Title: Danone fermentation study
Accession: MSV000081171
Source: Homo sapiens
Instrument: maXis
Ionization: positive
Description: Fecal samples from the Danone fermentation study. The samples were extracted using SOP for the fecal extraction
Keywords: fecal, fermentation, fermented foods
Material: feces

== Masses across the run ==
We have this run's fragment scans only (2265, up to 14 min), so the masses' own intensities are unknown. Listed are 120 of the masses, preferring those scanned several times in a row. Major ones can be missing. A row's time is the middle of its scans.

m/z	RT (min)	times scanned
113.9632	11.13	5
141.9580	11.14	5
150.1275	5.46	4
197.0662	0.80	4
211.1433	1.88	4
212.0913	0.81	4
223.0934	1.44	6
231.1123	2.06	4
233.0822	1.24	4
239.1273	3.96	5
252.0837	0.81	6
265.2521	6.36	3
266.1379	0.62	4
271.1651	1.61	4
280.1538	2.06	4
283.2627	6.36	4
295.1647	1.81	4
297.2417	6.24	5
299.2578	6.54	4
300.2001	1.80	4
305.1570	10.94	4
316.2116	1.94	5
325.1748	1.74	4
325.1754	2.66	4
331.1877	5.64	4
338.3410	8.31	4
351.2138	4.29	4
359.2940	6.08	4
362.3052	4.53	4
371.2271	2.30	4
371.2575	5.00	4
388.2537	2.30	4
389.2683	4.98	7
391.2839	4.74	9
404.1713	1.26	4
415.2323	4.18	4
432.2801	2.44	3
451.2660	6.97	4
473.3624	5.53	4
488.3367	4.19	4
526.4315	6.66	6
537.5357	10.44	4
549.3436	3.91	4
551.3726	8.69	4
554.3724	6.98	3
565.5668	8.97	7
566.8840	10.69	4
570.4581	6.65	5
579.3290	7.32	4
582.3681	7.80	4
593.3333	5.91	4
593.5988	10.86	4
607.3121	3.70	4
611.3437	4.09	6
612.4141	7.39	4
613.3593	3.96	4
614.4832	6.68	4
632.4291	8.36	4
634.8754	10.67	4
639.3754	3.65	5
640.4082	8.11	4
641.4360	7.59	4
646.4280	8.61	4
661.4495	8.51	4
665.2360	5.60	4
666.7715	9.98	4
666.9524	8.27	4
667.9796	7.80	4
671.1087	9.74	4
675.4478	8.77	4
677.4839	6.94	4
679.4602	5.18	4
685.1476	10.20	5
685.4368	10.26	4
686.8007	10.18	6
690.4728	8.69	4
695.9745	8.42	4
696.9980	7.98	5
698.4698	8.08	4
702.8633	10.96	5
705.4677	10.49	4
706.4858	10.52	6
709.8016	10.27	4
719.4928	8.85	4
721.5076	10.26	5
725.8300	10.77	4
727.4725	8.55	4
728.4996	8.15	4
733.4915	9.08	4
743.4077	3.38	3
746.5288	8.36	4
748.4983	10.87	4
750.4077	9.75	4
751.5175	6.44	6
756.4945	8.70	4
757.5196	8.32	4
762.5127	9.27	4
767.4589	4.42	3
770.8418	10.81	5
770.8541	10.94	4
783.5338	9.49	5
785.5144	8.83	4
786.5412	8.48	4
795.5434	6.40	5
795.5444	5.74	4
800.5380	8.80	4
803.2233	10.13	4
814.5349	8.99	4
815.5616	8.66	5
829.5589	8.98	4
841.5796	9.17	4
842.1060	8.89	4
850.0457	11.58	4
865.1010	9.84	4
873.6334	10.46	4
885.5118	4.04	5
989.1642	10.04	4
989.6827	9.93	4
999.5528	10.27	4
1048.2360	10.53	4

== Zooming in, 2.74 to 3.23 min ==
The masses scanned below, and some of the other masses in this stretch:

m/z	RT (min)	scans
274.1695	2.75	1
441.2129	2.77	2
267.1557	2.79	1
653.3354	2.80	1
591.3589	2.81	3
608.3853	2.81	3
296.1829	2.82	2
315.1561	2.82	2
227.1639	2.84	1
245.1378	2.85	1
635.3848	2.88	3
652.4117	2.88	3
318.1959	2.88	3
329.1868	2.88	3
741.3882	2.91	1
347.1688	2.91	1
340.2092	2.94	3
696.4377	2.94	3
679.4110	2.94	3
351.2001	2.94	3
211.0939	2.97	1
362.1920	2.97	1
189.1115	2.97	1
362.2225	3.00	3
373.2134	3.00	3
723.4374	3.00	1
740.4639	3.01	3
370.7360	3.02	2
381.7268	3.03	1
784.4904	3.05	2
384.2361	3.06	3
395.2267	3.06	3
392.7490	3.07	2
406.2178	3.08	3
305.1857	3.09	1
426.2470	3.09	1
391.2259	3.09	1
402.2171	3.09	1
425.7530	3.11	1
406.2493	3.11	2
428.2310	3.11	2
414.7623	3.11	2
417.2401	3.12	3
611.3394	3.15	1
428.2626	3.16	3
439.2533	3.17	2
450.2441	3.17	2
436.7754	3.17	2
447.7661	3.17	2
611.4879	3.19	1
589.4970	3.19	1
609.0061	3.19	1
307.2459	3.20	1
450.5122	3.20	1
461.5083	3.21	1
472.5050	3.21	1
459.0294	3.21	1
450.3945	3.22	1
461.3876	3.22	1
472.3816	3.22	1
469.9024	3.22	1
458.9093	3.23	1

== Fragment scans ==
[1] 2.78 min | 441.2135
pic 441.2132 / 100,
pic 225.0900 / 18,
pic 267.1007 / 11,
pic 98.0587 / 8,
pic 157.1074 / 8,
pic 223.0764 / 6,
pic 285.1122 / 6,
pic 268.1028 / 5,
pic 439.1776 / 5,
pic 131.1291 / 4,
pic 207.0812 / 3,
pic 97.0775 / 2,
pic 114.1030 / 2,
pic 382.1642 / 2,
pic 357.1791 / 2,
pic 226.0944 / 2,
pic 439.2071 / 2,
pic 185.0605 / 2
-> By mass alone: 157.1074 C6H13N4O+, 131.1291 C5H15N4+. No confident formula. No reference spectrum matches.

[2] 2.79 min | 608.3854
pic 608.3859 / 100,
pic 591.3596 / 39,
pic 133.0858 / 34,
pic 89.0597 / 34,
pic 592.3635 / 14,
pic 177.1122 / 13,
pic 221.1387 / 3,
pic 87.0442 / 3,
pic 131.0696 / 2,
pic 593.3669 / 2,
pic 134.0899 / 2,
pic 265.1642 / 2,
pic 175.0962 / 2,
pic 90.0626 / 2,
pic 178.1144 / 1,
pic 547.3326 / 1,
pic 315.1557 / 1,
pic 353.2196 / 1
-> Likely HO-PEG13-OH, OCCOCCOCCOCCOCCOCCOCCOCCOCCOCCOCCOCCOCCO (C26H54O14, [M+NH4]+).
Assigned peaks:
- 608.3859 C26H58NO14+ precursor
- 591.3596 C26H55O14+
- 265.1642 C12H25O6+ (piece *CCOCCOCCOCCOCCOCCO)
- 221.1387 C10H21O5+ (piece *CCOCCOCCOCCOCCO)
- 177.1122 C8H17O4+ (piece *CCOCCOCCOCCO)
- 175.0962 C8H15O4+
- 133.0858 C6H13O3+ (piece *CCOCCOCCO)
- 131.0696 C6H11O3+
- 89.0597 C4H9O2+ (piece *CCOCCO)
- 87.0442 C4H7O2+
Candidates for C26H54O14 [M+NH4]+, with the chance of each:
- HO-PEG13-OH, OCCOCCOCCOCCOCCOCCOCCOCCOCCOCCOCCOCCOCCO (0.86)
- none of these (0.14)

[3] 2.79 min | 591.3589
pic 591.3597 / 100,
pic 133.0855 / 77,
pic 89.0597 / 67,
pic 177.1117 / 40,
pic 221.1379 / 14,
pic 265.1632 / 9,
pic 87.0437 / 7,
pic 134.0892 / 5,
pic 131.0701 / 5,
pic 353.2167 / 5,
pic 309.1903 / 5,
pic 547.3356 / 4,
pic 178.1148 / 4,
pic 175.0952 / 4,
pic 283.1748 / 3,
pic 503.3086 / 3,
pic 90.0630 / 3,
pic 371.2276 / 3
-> Comes out with scan 2, and the two masses fit one molecule, C26H54O14, as [M+NH4]+ there and [M+H]+ here. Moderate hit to HO-PEG13-OH, OCCOCCOCCOCCOCCOCCOCCOCCOCCOCCOCCOCCOCCO; C26H54O14 as [M+H]+. The formula is firmer than the structure.
Assigned peaks:
- 591.3597 C26H55O14+ precursor
- 265.1632 C12H25O6+
- 221.1379 C10H21O5+
- 177.1117 C8H17O4+
- 175.0952 C8H15O4+
- 133.0855 C6H13O3+
- 131.0701 C6H11O3+
- 89.0597 C4H9O2+
- 87.0437 C4H7O2+

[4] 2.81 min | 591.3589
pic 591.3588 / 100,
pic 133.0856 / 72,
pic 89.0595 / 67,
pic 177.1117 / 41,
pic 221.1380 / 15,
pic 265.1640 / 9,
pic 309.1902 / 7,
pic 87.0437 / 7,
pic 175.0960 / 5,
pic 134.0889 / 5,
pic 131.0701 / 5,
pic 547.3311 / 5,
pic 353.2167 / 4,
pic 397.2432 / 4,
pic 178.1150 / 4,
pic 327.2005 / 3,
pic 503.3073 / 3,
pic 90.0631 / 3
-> Comes out with scan 2, and together they fit one molecule, C26H54O14, as [M+NH4]+ there and [M+H]+ here. Formula C26H54O14, ion [M+H]+. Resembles HO-PEG13-OH (OCCOCCOCCOCCOCCOCCOCCOCCOCCOCCOCCOCCOCCO) but not peak for peak; possibly an isomer.
Assigned peaks:
- 591.3588 C26H55O14+ precursor
- 265.1640 C12H25O6+
- 221.1380 C10H21O5+
- 177.1117 C8H17O4+
- 175.0960 C8H15O4+
- 133.0856 C6H13O3+
- 131.0701 C6H11O3+
- 89.0595 C4H9O2+
- 87.0437 C4H7O2+

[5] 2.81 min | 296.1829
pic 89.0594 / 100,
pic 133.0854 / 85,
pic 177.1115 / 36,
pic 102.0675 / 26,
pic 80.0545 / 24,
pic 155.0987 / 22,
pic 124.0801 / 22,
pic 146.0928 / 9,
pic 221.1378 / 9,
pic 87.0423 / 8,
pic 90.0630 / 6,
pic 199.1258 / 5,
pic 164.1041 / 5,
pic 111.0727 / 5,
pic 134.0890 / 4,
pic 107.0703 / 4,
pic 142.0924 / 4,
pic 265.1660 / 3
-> By mass alone: 133.0854 C6H13O3+, 89.0594 C4H9O2+. Commonly read as 133.0854 (polyethylene glycol unit), 89.0594 (polyethylene glycol unit), though other structures fit. No confident formula. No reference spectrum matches.

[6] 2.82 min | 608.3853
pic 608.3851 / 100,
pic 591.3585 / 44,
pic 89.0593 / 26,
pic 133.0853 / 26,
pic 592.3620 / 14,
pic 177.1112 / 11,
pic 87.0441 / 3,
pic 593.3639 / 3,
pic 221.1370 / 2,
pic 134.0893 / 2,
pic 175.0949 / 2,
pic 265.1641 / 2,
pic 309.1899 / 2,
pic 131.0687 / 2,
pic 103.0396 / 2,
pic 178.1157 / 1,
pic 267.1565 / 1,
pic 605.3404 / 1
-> Likely HO-PEG13-OH, OCCOCCOCCOCCOCCOCCOCCOCCOCCOCCOCCOCCOCCO (C26H54O14, [M+NH4]+). Class: Organooxygen compounds.
Assigned peaks:
- 608.3851 C26H58NO14+ precursor
- 591.3585 C26H55O14+
- 221.1370 C10H21O5+ (piece *CCOCCOCCOCCOCCO)
- 177.1112 C8H17O4+ (piece *CCOCCOCCOCCO)
- 133.0853 C6H13O3+ (piece *CCOCCOCCO)
- 89.0593 C4H9O2+ (piece *CCOCCO)
- 87.0441 C4H7O2+
Candidates for C26H54O14 [M+NH4]+, with the chance of each:
- HO-PEG13-OH, OCCOCCOCCOCCOCCOCCOCCOCCOCCOCCOCCOCCOCCO (0.86)
- none of these (0.14)

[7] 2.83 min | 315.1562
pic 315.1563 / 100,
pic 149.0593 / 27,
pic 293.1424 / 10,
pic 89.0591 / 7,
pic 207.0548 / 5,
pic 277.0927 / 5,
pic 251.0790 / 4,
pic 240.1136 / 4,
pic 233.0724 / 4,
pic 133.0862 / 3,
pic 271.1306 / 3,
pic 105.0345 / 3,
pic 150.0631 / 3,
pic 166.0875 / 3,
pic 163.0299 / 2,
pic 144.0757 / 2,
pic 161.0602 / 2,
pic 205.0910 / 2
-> By mass alone: 144.0757 C5H10N3O2+, 133.0862 C6H13O3+, 89.0591 C4H9O2+. Commonly read as 89.0591 (polyethylene glycol unit), though other structures fit. No confident formula. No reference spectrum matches.

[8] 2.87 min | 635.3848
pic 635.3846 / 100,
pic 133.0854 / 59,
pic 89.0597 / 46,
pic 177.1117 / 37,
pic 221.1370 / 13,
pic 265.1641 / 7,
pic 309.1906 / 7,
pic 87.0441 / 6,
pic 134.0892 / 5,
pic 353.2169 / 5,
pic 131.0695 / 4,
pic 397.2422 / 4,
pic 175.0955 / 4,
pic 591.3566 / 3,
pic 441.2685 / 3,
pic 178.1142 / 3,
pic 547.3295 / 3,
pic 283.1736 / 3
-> The ion is C28H59O15+.
Assigned peaks:
- 635.3846 C28H59O15+ precursor
- 591.3566 C26H55O14+
- 547.3295 C24H51O13+
- 441.2685 C20H41O10+
- 397.2422 C18H37O9+
- 353.2169 C16H33O8+
- 309.1906 C14H29O7+
- 283.1736 C12H27O7+
- 265.1641 C12H25O6+
- 221.1370 C10H21O5+
- 177.1117 C8H17O4+
- 175.0955 C8H15O4+
- 133.0854 C6H13O3+
- 131.0695 C6H11O3+
- 89.0597 C4H9O2+
- 87.0441 C4H7O2+

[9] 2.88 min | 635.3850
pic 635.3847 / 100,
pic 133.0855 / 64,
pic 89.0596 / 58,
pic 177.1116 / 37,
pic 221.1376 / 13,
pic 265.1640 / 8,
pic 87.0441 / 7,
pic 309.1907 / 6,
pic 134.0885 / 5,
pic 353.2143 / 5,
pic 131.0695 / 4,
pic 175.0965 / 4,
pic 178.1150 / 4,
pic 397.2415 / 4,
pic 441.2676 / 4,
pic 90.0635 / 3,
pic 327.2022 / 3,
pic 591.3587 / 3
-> Tentatively HO-PEG14-OH, OCCOCCOCCOCCOCCOCCOCCOCCOCCOCCOCCOCCOCCOCCO (C28H58O15, [M+H]+). Class: Organooxygen compounds.
Assigned peaks:
- 635.3847 C28H59O15+ precursor
- 591.3587 C26H55O14+
- 441.2676 C20H41O10+
- 397.2415 C18H37O9+
- 353.2143 C16H33O8+
- 309.1907 C14H29O7+
- 265.1640 C12H25O6+
- 221.1376 C10H21O5+
- 177.1116 C8H17O4+
- 175.0965 C8H15O4+
- 133.0855 C6H13O3+
- 131.0695 C6H11O3+
- 89.0596 C4H9O2+
- 87.0441 C4H7O2+
Candidates for C28H58O15 [M+H]+, with the chance of each:
- HO-PEG14-OH, OCCOCCOCCOCCOCCOCCOCCOCCOCCOCCOCCOCCOCCOCCO (0.68)
- none of these (0.32)

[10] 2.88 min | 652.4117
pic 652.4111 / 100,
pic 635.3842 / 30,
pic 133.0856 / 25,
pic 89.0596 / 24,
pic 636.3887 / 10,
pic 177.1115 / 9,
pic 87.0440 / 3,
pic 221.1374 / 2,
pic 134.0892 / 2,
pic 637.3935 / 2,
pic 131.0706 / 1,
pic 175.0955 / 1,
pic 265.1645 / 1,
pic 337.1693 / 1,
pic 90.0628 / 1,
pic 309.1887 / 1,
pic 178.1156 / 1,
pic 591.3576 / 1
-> Comes out with scan 9, and the two masses fit one molecule, C28H58O15, as [M+H]+ there and [M+NH4]+ here. Likely HO-PEG14-OH, OCCOCCOCCOCCOCCOCCOCCOCCOCCOCCOCCOCCOCCOCCO (C28H58O15, [M+NH4]+).
Assigned peaks:
- 652.4111 C28H62NO15+ precursor
- 635.3842 C28H59O15+
- 265.1645 C12H25O6+ (piece *CCOCCOCCOCCOCCOCCO)
- 221.1374 C10H21O5+ (piece *CCOCCOCCOCCOCCO)
- 177.1115 C8H17O4+ (piece *CCOCCOCCOCCO)
- 175.0955 C8H15O4+
- 133.0856 C6H13O3+ (piece *CCOCCOCCO)
- 131.0706 C6H11O3+
- 89.0596 C4H9O2+ (piece *CCOCCO)
- 87.0440 C4H7O2+
Candidates for C28H58O15 [M+NH4]+, with the chance of each:
- HO-PEG14-OH, OCCOCCOCCOCCOCCOCCOCCOCCOCCOCCOCCOCCOCCOCCO (0.83)
- none of these (0.17)

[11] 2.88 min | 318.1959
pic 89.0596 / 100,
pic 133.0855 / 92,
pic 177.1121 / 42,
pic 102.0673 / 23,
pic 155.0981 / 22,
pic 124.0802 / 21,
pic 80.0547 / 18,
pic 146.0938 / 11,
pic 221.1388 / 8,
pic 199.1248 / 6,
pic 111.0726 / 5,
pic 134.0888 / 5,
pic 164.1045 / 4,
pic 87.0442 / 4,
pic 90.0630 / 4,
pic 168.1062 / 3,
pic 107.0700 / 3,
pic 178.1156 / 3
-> By mass alone: 89.0596 C4H9O2+. Commonly read as 89.0596 (polyethylene glycol unit), though other structures fit. No confident formula. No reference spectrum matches.

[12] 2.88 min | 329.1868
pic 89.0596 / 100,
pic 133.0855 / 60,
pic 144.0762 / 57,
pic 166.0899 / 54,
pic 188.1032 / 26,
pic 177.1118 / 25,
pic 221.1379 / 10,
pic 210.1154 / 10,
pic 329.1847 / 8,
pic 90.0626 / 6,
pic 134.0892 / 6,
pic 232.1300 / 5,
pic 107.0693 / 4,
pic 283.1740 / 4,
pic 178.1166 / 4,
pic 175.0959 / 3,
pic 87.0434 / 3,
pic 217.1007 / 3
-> By mass alone: 133.0855 C6H13O3+, 89.0596 C4H9O2+. Commonly read as 133.0855 (polyethylene glycol unit), 89.0596 (polyethylene glycol unit), though other structures fit. No confident formula. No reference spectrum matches.

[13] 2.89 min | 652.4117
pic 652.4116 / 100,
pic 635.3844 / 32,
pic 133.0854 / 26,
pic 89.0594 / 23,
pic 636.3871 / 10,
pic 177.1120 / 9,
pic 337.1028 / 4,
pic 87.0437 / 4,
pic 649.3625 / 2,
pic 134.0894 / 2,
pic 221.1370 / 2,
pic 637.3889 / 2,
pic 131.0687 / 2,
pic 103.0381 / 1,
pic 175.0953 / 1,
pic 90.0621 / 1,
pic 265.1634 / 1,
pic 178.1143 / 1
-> Appears at about the same time as scan 9, and the two masses fit one molecule, C28H58O15, as [M+H]+ there and [M+NH4]+ here. Likely HO-PEG14-OH, OCCOCCOCCOCCOCCOCCOCCOCCOCCOCCOCCOCCOCCOCCO (C28H58O15, [M+NH4]+).
Assigned peaks:
- 652.4116 C28H62NO15+ precursor
- 635.3844 C28H59O15+
- 221.1370 C10H21O5+ (piece *CCOCCOCCOCCOCCO)
- 177.1120 C8H17O4+ (piece *CCOCCOCCOCCO)
- 175.0953 C8H15O4+
- 133.0854 C6H13O3+ (piece *CCOCCOCCO)
- 103.0381 C4H7O3+
- 89.0594 C4H9O2+ (piece *CCOCCO)
- 87.0437 C4H7O2+
Candidates for C28H58O15 [M+NH4]+, with the chance of each:
- HO-PEG14-OH, OCCOCCOCCOCCOCCOCCOCCOCCOCCOCCOCCOCCOCCOCCO (0.85)
- none of these (0.15)

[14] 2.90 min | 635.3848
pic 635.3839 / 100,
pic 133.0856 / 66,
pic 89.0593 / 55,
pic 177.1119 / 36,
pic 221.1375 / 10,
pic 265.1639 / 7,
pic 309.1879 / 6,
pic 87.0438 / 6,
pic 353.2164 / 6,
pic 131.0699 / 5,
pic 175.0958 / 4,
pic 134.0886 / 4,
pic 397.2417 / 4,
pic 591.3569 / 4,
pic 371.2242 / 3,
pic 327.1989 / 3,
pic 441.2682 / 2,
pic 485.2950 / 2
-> Elutes with scan 10, and together they fit one molecule, C28H58O15, as [M+NH4]+ there and [M+H]+ here. The ion is then C28H59O15+.
Assigned peaks:
- 635.3839 C28H59O15+ precursor
- 591.3569 C26H55O14+
- 397.2417 C18H37O9+
- 353.2164 C16H33O8+
- 327.1989 C14H31O8+
- 265.1639 C12H25O6+
- 221.1375 C10H21O5+
- 177.1119 C8H17O4+
- 175.0958 C8H15O4+
- 133.0856 C6H13O3+
- 131.0699 C6H11O3+
- 89.0593 C4H9O2+
- 87.0438 C4H7O2+

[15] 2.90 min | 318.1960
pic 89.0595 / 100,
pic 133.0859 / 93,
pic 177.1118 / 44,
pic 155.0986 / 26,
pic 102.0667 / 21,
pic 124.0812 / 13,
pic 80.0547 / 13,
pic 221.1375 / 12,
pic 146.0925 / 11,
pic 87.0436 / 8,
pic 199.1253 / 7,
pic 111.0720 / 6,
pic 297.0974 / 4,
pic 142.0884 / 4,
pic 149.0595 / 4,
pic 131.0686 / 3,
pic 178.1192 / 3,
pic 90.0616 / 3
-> By mass alone: 89.0595 C4H9O2+, 87.0436 C4H7O2+. Commonly read as 89.0595 (polyethylene glycol unit), though other structures fit. No confident formula. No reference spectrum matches.

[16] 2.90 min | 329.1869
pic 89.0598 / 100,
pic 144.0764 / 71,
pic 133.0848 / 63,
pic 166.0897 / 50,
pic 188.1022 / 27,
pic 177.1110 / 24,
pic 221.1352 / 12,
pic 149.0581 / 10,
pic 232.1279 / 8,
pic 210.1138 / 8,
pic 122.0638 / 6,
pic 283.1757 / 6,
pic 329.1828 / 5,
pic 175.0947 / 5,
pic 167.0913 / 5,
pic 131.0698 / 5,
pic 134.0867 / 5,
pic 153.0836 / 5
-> By mass alone: 131.0698 C6H11O3+, 89.0598 C4H9O2+. Commonly read as 89.0598 (polyethylene glycol unit), though other structures fit. No confident formula. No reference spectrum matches.

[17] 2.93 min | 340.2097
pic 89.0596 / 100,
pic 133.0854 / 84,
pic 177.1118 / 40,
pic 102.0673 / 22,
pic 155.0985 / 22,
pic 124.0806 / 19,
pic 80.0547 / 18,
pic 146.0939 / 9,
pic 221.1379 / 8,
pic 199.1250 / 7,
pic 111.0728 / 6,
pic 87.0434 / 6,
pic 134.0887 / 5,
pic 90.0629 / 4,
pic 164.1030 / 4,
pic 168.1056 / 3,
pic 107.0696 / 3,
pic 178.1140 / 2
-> By mass alone: 133.0854 C6H13O3+, 89.0596 C4H9O2+, 87.0434 C4H7O2+. Commonly read as 133.0854 (polyethylene glycol unit), 89.0596 (polyethylene glycol unit), though other structures fit. No confident formula. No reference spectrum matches.

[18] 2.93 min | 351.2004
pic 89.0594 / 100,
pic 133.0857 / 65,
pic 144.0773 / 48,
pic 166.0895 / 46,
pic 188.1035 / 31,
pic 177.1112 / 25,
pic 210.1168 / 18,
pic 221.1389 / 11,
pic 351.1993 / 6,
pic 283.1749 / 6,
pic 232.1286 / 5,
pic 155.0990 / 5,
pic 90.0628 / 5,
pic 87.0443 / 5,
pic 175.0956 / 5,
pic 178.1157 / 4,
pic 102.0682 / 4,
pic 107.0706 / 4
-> By mass alone: 133.0857 C6H13O3+, 89.0594 C4H9O2+. Commonly read as 133.0857 (polyethylene glycol unit), 89.0594 (polyethylene glycol unit), though other structures fit. Candidate ion formulas, none certain: C16H31O8+, score 0.46. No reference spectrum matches.

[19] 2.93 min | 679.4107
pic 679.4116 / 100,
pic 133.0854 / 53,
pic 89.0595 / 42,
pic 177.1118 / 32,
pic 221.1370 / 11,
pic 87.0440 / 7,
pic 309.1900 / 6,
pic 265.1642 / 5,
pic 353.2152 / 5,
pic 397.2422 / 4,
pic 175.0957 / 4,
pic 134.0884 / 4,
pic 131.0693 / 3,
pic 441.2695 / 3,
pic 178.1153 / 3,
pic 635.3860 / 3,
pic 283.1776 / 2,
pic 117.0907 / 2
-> The ion is C30H63O16+.
Assigned peaks:
- 679.4116 C30H63O16+ precursor
- 635.3860 C28H59O15+
- 441.2695 C20H41O10+
- 397.2422 C18H37O9+
- 353.2152 C16H33O8+
- 309.1900 C14H29O7+
- 265.1642 C12H25O6+
- 221.1370 C10H21O5+
- 177.1118 C8H17O4+
- 175.0957 C8H15O4+
- 133.0854 C6H13O3+
- 131.0693 C6H11O3+
- 89.0595 C4H9O2+
- 87.0440 C4H7O2+

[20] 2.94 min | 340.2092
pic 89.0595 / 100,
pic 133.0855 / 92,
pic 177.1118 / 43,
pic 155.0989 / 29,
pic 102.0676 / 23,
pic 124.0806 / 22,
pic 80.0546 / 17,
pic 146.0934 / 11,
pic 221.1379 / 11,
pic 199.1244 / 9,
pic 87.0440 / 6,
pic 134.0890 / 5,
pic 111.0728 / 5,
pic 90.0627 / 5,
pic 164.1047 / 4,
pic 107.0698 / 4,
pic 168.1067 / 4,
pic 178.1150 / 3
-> By mass alone: 133.0855 C6H13O3+, 89.0595 C4H9O2+, 87.0440 C4H7O2+. Commonly read as 133.0855 (polyethylene glycol unit), 89.0595 (polyethylene glycol unit), though other structures fit. No confident formula. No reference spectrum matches.

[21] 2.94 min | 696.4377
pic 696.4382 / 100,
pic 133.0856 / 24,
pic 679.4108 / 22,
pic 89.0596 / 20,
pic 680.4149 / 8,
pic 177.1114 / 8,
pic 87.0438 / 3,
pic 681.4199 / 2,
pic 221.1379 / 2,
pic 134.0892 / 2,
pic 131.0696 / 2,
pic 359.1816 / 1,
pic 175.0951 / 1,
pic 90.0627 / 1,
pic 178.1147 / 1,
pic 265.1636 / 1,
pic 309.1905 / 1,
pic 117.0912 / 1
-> Likely HO-PEG15-OH, OCCOCCOCCOCCOCCOCCOCCOCCOCCOCCOCCOCCOCCOCCOCCO (C30H62O16, [M+NH4]+).
Assigned peaks:
- 696.4382 C30H66NO16+ precursor
- 679.4108 C30H63O16+
- 221.1379 C10H21O5+ (piece *CCOCCOCCOCCOCCO)
- 177.1114 C8H17O4+ (piece *CCOCCOCCOCCO)
- 175.0951 C8H15O4+
- 133.0856 C6H13O3+ (piece *CCOCCOCCO)
- 131.0696 C6H11O3+
- 89.0596 C4H9O2+ (piece *CCOCCO)
- 87.0438 C4H7O2+
Candidates for C30H62O16 [M+NH4]+, with the chance of each:
- HO-PEG15-OH, OCCOCCOCCOCCOCCOCCOCCOCCOCCOCCOCCOCCOCCOCCOCCO (0.76)
- none of these (0.24)

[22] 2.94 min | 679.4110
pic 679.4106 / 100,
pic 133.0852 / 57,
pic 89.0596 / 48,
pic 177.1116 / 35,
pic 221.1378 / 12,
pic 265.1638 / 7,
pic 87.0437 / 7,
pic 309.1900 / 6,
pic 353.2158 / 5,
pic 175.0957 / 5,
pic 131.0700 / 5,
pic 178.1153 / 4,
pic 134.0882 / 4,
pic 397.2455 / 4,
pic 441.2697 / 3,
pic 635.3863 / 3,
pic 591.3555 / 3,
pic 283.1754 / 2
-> Elutes with scan 21, and together they fit one molecule, C30H62O16, as [M+NH4]+ there and [M+H]+ here. So this ion is probably C30H63O16+.
Assigned peaks:
- 679.4106 C30H63O16+ precursor
- 591.3555 C26H55O14+
- 441.2697 C20H41O10+
- 353.2158 C16H33O8+
- 309.1900 C14H29O7+
- 283.1754 C12H27O7+
- 265.1638 C12H25O6+
- 221.1378 C10H21O5+
- 177.1116 C8H17O4+
- 175.0957 C8H15O4+
- 133.0852 C6H13O3+
- 131.0700 C6H11O3+
- 89.0596 C4H9O2+
- 87.0437 C4H7O2+

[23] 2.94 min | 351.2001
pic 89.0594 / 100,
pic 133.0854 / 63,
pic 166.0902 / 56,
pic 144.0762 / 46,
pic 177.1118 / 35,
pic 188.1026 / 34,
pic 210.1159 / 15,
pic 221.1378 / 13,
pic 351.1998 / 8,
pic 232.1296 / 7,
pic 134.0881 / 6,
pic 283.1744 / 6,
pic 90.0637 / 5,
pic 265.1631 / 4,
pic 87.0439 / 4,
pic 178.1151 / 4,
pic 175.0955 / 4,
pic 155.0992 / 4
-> By mass alone: 144.0762 C5H10N3O2+, 89.0594 C4H9O2+. Commonly read as 89.0594 (polyethylene glycol unit), though other structures fit. No confident formula. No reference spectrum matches.

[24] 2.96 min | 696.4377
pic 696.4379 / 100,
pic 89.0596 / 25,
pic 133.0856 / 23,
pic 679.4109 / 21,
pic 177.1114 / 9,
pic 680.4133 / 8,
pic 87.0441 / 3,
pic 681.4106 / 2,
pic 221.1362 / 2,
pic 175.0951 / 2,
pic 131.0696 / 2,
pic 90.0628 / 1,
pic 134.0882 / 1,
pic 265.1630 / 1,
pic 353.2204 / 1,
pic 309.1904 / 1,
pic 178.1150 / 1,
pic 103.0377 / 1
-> Likely HO-PEG15-OH, OCCOCCOCCOCCOCCOCCOCCOCCOCCOCCOCCOCCOCCOCCOCCO (C30H62O16, [M+NH4]+).
Assigned peaks:
- 696.4379 C30H66NO16+ precursor
- 679.4109 C30H63O16+
- 265.1630 C12H25O6+ (piece *CCOCCOCCOCCOCCOCCO)
- 177.1114 C8H17O4+ (piece *CCOCCOCCOCCO)
- 175.0951 C8H15O4+
- 133.0856 C6H13O3+ (piece *CCOCCOCCO)
- 131.0696 C6H11O3+
- 89.0596 C4H9O2+ (piece *CCOCCO)
- 87.0441 C4H7O2+
Candidates for C30H62O16 [M+NH4]+, with the chance of each:
- HO-PEG15-OH, OCCOCCOCCOCCOCCOCCOCCOCCOCCOCCOCCOCCOCCOCCOCCO (0.76)
- none of these (0.24)

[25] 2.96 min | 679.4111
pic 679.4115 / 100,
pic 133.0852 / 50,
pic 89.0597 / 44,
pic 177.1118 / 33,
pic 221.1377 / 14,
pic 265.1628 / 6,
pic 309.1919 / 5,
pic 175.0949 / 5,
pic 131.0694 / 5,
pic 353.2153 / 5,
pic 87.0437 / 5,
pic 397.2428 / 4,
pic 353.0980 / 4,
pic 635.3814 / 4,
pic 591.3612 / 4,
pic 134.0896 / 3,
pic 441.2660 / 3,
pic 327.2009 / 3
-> Elutes with scan 21, and the two masses fit one molecule, C30H62O16, as [M+NH4]+ there and [M+H]+ here. The ion is then C30H63O16+.
Assigned peaks:
- 679.4115 C30H63O16+ precursor
- 635.3814 C28H59O15+
- 441.2660 C20H41O10+
- 397.2428 C18H37O9+
- 353.2153 C16H33O8+
- 327.2009 C14H31O8+
- 265.1628 C12H25O6+
- 221.1377 C10H21O5+
- 177.1118 C8H17O4+
- 175.0949 C8H15O4+
- 133.0852 C6H13O3+
- 131.0694 C6H11O3+
- 89.0597 C4H9O2+
- 87.0437 C4H7O2+

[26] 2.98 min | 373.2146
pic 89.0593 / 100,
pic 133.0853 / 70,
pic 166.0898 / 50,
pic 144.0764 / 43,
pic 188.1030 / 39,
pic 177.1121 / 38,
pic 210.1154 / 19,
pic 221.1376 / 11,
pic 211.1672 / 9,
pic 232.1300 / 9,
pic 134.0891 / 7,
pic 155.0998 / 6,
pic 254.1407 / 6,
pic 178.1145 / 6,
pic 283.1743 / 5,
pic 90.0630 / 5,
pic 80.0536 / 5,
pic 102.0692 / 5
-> Probably not a sample metabolite as such: magnesium adduct ion, MgC11H33N4O8+.

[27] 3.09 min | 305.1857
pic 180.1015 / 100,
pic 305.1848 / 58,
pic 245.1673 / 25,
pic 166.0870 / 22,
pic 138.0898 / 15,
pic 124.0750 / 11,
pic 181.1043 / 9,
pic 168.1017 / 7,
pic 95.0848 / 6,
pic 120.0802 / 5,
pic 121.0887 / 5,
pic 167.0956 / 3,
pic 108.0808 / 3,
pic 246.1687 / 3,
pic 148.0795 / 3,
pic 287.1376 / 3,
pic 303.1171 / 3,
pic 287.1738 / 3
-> The ion is C17H25N2O3+.
Assigned peaks:
- 305.1848 C17H25N2O3+ precursor
- 180.1015 C10H14NO2+
- 168.1017 C9H14NO2+
- 124.0750 C7H10NO+
- 120.0802 C8H10N+
- 95.0848 C7H11+

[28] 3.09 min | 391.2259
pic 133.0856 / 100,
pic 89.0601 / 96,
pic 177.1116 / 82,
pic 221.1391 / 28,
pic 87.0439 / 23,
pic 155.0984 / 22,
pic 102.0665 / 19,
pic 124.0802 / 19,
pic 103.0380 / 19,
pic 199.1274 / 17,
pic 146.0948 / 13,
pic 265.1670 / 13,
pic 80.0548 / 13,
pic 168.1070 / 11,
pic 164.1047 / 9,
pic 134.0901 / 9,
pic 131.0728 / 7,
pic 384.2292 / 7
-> Probably not a sample metabolite as such: magnesium adduct ion, MgC14H36N2O7Na+.

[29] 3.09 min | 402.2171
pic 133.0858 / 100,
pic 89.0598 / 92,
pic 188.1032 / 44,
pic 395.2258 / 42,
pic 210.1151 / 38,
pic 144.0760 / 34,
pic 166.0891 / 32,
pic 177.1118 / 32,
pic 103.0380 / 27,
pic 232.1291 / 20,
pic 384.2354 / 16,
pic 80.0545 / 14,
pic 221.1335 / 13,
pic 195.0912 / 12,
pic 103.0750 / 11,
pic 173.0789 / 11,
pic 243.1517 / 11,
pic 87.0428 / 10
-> Probably not a sample metabolite as such: magnesium adduct ion, MgC12H34N4O9+.

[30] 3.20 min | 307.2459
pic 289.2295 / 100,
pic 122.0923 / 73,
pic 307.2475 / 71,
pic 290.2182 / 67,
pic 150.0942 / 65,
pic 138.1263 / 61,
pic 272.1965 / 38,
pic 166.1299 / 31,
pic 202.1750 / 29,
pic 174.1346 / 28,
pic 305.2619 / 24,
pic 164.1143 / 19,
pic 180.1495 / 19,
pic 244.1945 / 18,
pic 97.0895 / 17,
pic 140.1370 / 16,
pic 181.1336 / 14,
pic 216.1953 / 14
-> Precursor loses NH3 to 290.2182. No confident formula. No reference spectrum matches.

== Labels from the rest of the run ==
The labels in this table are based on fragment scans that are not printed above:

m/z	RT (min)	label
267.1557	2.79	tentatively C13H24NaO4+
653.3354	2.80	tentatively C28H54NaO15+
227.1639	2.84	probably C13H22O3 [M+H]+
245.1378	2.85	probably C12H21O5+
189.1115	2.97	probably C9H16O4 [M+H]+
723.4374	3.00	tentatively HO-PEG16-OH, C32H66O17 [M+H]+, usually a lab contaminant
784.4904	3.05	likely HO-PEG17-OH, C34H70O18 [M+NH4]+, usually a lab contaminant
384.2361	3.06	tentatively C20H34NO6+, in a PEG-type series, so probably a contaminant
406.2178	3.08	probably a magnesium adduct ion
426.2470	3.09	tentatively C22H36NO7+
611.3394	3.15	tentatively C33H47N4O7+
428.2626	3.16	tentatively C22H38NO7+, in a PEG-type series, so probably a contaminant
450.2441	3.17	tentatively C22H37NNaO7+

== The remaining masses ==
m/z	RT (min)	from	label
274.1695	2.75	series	probably an ethoxylated polymer, one of a series 44.026 Da apart in neutral mass
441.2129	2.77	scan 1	no label
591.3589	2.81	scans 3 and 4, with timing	probably [M+H]+ of the molecule that gives 608.3853 (likely HO-PEG13-OH), usually a lab contaminant
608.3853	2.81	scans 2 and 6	likely HO-PEG13-OH, C26H54O14 [M+NH4]+, usually a lab contaminant
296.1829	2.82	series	probably an ethoxylated polymer, one of a series 44.026 Da apart in neutral mass
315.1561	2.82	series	probably an ethoxylated polymer, one of a series 44.026 Da apart in neutral mass
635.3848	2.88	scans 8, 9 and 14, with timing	probably [M+H]+ of the molecule that gives 652.4117 (likely HO-PEG14-OH), usually a lab contaminant
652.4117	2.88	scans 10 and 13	likely HO-PEG14-OH, C28H58O15 [M+NH4]+, usually a lab contaminant
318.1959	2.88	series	probably an ethoxylated polymer, one of a series 44.026 Da apart in neutral mass
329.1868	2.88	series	probably an ethoxylated polymer, one of a series 44.026 Da apart in neutral mass
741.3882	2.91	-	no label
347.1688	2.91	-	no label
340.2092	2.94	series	probably an ethoxylated polymer, one of a series 44.026 Da apart in neutral mass
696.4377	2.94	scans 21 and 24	likely HO-PEG15-OH, C30H62O16 [M+NH4]+, usually a lab contaminant
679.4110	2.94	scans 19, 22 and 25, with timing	probably [M+H]+ of the molecule that gives 696.4377 (likely HO-PEG15-OH), usually a lab contaminant
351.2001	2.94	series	probably an ethoxylated polymer, one of a series 44.026 Da apart in neutral mass
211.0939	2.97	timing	probably [M+Na]+ of the molecule that gives 189.1115 (C9H16O4)
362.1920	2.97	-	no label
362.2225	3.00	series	probably an ethoxylated polymer, one of a series 44.026 Da apart in neutral mass
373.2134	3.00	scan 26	probably a magnesium adduct ion, in a PEG-type series, so probably a contaminant
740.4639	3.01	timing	probably [M+NH4]+ of the molecule that gives 723.4374 (tentatively HO-PEG16-OH), usually a lab contaminant
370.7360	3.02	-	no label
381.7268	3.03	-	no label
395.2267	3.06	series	probably an ethoxylated polymer, one of a series 44.026 Da apart in neutral mass
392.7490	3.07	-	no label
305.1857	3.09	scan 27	C17H25N2O3+
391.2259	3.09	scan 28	probably a magnesium adduct ion
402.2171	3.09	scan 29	probably a magnesium adduct ion
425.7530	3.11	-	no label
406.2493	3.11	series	probably an ethoxylated polymer, one of a series 44.026 Da apart in neutral mass
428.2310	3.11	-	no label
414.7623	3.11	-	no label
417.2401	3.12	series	probably an ethoxylated polymer, one of a series 44.026 Da apart in neutral mass
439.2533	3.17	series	probably an ethoxylated polymer, one of a series 44.026 Da apart in neutral mass
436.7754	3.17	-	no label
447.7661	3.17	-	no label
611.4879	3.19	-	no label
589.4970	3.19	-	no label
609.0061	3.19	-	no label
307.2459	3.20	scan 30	no label
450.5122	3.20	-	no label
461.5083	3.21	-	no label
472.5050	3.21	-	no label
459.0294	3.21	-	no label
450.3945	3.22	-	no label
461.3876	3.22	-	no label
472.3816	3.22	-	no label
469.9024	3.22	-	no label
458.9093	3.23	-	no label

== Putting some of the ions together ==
- At 2.81 min, 2 masses probably come from one molecule, likely HO-PEG13-OH (C26H54O14), usually a lab contaminant: 608.3853 [M+NH4]+ and 591.3589 [M+H]+.
- At 2.88 min, 2 masses probably come from one molecule, likely HO-PEG14-OH (C28H58O15), usually a lab contaminant: 652.4117 [M+NH4]+ and 635.3848 [M+H]+.
- At 2.94 min, 2 masses probably come from one molecule, likely HO-PEG15-OH (C30H62O16), usually a lab contaminant: 696.4377 [M+NH4]+ and 679.4110 [M+H]+.
- At 2.97 min, 2 masses probably come from one molecule, C9H16O4: 189.1115 [M+H]+ and 211.0939 [M+Na]+.
- At 3.00 min, 2 masses probably come from one molecule, tentatively HO-PEG16-OH (C32H66O17), usually a lab contaminant: 723.4374 [M+H]+ and 740.4639 [M+NH4]+.